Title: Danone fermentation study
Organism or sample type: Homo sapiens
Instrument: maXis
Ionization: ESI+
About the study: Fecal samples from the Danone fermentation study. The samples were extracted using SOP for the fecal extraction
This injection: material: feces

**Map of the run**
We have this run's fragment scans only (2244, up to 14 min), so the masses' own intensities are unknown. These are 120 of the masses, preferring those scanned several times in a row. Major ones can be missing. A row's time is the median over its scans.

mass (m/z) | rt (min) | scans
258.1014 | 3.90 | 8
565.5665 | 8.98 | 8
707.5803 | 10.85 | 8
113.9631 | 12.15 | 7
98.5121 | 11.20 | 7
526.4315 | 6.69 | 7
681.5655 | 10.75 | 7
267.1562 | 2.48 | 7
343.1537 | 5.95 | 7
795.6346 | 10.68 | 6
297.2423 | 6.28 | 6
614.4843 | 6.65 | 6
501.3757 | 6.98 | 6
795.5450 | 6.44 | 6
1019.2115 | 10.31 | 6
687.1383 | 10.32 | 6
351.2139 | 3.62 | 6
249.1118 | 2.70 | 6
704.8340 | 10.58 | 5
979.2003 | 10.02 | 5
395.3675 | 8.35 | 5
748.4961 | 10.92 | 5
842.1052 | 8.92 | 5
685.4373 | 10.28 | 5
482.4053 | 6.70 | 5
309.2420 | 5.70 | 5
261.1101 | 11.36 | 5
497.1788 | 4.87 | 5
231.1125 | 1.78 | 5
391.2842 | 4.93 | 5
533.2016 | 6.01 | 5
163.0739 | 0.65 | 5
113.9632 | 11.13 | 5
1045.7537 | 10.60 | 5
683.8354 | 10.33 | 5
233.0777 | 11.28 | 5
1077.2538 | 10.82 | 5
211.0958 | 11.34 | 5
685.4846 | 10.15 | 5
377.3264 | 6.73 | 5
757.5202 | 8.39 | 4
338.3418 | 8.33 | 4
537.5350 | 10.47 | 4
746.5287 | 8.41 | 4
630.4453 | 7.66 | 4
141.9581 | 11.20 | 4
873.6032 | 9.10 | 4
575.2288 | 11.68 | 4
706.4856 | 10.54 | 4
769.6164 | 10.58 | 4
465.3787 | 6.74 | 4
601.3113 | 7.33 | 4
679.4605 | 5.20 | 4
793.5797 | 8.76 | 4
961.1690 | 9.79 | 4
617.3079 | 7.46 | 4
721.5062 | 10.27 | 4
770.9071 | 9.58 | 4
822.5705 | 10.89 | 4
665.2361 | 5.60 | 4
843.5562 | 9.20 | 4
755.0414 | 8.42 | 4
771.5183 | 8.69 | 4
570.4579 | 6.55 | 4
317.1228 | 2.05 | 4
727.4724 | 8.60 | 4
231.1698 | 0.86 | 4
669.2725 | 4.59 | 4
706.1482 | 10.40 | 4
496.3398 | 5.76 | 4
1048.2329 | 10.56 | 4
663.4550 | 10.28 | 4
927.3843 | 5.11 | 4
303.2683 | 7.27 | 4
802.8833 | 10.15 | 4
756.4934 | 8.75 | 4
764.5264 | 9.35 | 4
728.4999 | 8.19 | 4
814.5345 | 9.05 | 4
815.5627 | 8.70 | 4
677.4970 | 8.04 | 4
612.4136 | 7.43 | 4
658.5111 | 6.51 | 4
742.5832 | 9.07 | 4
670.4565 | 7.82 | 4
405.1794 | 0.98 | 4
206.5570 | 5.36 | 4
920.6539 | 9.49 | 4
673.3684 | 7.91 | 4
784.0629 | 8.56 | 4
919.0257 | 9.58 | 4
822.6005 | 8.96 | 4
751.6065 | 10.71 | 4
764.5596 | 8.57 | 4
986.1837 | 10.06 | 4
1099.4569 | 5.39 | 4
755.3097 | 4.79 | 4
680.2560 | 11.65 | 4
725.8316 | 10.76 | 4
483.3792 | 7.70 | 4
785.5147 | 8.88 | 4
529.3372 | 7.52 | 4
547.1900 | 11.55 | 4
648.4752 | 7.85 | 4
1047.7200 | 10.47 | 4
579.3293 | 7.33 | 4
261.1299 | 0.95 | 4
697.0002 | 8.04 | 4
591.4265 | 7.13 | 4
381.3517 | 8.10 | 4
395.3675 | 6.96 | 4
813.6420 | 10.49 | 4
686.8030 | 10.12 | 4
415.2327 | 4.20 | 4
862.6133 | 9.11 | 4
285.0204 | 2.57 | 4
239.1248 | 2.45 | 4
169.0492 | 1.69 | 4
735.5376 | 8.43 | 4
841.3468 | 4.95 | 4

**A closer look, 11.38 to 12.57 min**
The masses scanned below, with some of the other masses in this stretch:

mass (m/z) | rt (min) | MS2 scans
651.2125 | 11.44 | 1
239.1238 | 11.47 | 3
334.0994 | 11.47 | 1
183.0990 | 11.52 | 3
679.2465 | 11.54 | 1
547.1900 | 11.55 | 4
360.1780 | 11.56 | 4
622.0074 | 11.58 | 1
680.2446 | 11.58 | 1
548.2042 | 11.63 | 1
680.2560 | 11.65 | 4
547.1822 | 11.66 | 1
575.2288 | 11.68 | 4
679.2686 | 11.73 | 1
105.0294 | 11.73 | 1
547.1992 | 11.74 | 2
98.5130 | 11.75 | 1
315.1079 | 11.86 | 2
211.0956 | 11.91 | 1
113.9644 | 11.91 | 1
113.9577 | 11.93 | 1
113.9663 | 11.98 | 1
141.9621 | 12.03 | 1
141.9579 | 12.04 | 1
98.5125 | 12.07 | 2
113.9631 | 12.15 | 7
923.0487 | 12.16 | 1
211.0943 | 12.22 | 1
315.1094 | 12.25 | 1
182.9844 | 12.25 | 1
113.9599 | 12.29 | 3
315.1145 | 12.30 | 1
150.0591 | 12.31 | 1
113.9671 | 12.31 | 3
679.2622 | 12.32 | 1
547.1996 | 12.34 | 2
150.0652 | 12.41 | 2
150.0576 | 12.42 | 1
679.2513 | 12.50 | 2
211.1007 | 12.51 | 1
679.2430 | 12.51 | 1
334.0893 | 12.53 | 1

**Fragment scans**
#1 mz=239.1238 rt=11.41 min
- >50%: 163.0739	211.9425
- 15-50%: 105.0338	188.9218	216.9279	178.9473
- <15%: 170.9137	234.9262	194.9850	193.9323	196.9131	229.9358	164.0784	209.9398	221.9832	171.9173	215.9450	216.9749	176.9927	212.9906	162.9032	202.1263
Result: Tentative composition C11H20NaO4+. This scan alone may not settle the call. Some main peaks are unassigned, so the spectrum may be mixed.

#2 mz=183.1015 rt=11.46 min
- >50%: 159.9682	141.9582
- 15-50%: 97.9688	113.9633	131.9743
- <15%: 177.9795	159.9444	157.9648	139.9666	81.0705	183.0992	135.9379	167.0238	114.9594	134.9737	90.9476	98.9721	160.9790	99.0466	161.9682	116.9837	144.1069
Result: Likely inorganic or metal-containing ion. Estimated probability 0.80.

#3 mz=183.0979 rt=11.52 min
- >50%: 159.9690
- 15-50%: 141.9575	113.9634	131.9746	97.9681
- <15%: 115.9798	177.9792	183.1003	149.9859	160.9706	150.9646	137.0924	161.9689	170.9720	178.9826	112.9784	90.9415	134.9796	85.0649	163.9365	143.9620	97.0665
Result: Likely inorganic or metal-containing ion. Estimated probability 0.80.

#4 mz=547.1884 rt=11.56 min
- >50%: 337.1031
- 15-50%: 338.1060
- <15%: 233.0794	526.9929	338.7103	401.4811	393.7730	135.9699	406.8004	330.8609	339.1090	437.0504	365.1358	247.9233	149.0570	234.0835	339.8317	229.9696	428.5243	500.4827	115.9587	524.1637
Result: Tentative composition C30H31N2O6S+. This scan alone may not settle the call. Estimated probability 0.78.
Peak assignments:
- 135.9699: C2H2NO4S+
- 233.0794: C13H13O4+
- 337.1031: C24H17S+

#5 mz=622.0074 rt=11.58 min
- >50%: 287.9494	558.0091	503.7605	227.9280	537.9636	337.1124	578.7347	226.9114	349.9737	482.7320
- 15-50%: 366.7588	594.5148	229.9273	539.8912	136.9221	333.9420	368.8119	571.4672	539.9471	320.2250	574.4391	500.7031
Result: Likely inorganic or metal-containing ion. Estimated probability 0.65.

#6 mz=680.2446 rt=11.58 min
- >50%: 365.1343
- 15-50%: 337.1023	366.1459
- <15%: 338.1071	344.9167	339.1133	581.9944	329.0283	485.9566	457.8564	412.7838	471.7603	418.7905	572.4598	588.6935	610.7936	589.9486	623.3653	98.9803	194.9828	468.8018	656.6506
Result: Tentative formulas, best first: C34H38N3O12+, score 0.10.

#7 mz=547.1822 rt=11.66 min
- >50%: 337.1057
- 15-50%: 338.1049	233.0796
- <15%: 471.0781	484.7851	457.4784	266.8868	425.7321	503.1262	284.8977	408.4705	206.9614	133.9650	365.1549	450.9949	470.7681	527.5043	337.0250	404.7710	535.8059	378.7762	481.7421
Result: Tentative composition C27H31O12+. This scan alone may not settle the call. Estimated probability 0.74.
Peak assignments:
- 233.0796: C13H13O4+
- 337.1057: C20H17O5+
Ranked candidates for C27H30O12 [M+H]+:
- 0.14 COc1cc(C2Oc3c(OC)cc(C=CC(=O)OC4CC(O)(C(=O)O)CC(O)C4O)cc3C2CO)ccc1O
- 0.03 COc1cc(C2Oc3c(OC)cc(C=CC(=O)OC4C(O)CC(O)(C(=O)O)CC4O)cc3C2CO)ccc1O
- 0.83 something else

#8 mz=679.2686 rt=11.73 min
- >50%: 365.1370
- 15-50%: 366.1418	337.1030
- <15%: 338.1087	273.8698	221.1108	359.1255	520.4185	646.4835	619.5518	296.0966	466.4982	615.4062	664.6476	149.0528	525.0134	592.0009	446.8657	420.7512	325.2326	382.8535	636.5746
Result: Tentative formulas, best first: C36H43N2O9S+, score 0.08.

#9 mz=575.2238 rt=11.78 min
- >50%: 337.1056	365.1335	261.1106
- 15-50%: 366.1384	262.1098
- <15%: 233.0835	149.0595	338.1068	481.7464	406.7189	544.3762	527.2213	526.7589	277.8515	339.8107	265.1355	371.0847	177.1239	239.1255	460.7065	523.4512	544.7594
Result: Tentative formulas, best first: C28H35N2O11+, score 0.10.

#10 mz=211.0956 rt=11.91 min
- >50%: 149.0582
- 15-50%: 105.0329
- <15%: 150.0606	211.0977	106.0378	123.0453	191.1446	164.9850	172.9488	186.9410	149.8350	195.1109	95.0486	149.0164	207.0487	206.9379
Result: Composition C11H15O4+; not identified further. This scan alone may not settle the call.

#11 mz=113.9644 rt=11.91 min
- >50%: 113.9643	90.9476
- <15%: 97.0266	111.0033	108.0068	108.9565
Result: Reads as iron adduct ion (FeC2H4NO+). This scan alone may not settle the call. Estimated probability 0.95.

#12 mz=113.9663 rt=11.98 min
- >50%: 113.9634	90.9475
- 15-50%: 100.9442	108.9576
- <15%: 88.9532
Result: Likely inorganic or metal-containing ion. This scan alone may not settle the call. Estimated probability 0.75.

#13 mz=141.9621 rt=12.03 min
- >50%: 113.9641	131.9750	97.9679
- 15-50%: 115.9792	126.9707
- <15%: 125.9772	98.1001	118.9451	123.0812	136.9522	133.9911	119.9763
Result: Likely inorganic or metal-containing ion. Estimated probability 0.80.

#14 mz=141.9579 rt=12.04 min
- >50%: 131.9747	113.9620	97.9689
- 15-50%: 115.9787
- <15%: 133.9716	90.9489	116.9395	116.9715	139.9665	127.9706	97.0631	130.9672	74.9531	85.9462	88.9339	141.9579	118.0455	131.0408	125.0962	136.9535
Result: Likely inorganic or metal-containing ion. Estimated probability 0.80.

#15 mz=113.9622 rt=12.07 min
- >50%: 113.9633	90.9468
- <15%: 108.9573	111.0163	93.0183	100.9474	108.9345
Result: Likely inorganic or metal-containing ion. Estimated probability 0.80.

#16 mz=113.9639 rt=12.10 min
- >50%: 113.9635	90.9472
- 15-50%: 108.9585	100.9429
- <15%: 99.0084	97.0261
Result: Likely inorganic or metal-containing ion. Estimated probability 0.80.

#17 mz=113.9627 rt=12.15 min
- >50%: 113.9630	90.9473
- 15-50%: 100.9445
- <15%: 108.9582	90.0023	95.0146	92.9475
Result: Likely inorganic or metal-containing ion. Estimated probability 0.80.

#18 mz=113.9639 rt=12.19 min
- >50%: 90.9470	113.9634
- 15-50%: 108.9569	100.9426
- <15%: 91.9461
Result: Reads as iron adduct ion (FeC2H4NO+). Estimated probability 0.96.

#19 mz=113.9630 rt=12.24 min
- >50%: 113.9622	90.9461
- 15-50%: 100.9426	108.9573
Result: Reads as iron adduct ion (FeC2H4NO+). This scan alone may not settle the call. Estimated probability 0.93.

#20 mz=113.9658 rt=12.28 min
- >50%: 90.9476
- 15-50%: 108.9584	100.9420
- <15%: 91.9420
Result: Likely inorganic or metal-containing ion. This scan alone may not settle the call. Estimated probability 0.77.

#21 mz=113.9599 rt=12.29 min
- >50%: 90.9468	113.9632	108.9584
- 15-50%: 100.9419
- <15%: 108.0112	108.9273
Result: Likely inorganic or metal-containing ion. Estimated probability 0.80.

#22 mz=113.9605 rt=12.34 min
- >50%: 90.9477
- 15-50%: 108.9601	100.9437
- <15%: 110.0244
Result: Likely inorganic or metal-containing ion. This scan alone may not settle the call. Estimated probability 0.78.

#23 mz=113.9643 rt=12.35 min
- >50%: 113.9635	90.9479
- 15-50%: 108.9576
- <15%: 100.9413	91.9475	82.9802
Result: Reads as iron adduct ion (FeC2H4NO+). Estimated probability 0.96.

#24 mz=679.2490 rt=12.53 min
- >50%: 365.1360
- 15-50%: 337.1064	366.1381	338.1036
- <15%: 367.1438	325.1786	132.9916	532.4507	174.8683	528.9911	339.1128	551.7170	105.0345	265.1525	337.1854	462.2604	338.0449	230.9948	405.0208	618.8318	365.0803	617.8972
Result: Tentative composition C35H35N8O5S+. This scan alone may not settle the call. Estimated probability 0.66.
Ranked candidates for C35H34N8O5S [M+H]+:
- 0.19 [C-]#[N+]C(=Cc1cc2c(s1)-c1ccc(N(C)CCOC(=O)NCc3ccc(COc4nc(N)nc5nc[nH]c45)cc3)cc1C2(C)C)C(=O)OC
- 0.09 COC(=O)C(C#N)=Cc1cc2c(s1)-c1ccc(N(C)CCOC(=O)NCc3ccc(COc4nc(N)nc5nc[nH]c45)cc3)cc1C2(C)C
- 0.72 something else

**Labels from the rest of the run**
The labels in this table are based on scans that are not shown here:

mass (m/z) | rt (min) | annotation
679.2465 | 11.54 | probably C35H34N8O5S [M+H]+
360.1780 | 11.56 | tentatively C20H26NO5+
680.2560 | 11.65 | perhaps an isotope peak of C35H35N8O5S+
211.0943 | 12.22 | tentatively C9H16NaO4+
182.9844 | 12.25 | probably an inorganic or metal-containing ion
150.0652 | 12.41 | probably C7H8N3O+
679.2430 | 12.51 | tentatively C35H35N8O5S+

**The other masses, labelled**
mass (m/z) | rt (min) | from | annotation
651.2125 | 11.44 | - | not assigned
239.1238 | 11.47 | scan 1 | tentatively C11H20NaO4+ (the spectrum may be mixed)
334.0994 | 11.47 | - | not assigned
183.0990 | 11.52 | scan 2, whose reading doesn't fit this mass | not assigned
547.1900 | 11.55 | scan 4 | tentatively C30H31N2O6S+
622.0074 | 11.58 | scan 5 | probably an inorganic or metal-containing ion
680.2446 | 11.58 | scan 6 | not assigned
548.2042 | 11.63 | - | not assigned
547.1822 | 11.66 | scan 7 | tentatively C27H31O12+
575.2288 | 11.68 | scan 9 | not assigned
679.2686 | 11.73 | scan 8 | not assigned
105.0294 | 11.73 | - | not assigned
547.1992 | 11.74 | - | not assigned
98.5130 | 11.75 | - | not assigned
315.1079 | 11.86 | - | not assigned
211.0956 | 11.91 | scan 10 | probably C11H15O4+
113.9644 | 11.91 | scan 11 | probably an iron adduct ion
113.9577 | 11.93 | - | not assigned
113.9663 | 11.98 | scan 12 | probably an inorganic or metal-containing ion
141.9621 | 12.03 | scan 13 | probably an inorganic or metal-containing ion
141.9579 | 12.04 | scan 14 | probably an inorganic or metal-containing ion
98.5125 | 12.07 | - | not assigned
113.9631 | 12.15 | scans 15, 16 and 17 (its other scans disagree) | probably an inorganic or metal-containing ion
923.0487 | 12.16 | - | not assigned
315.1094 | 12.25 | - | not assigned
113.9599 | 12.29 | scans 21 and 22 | probably an inorganic or metal-containing ion
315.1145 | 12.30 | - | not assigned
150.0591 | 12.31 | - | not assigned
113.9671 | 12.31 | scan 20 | probably an inorganic or metal-containing ion
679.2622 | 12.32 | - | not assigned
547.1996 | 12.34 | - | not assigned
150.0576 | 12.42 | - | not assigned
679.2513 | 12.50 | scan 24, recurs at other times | tentatively C35H35N8O5S+ (perhaps background, or a peak's tail)
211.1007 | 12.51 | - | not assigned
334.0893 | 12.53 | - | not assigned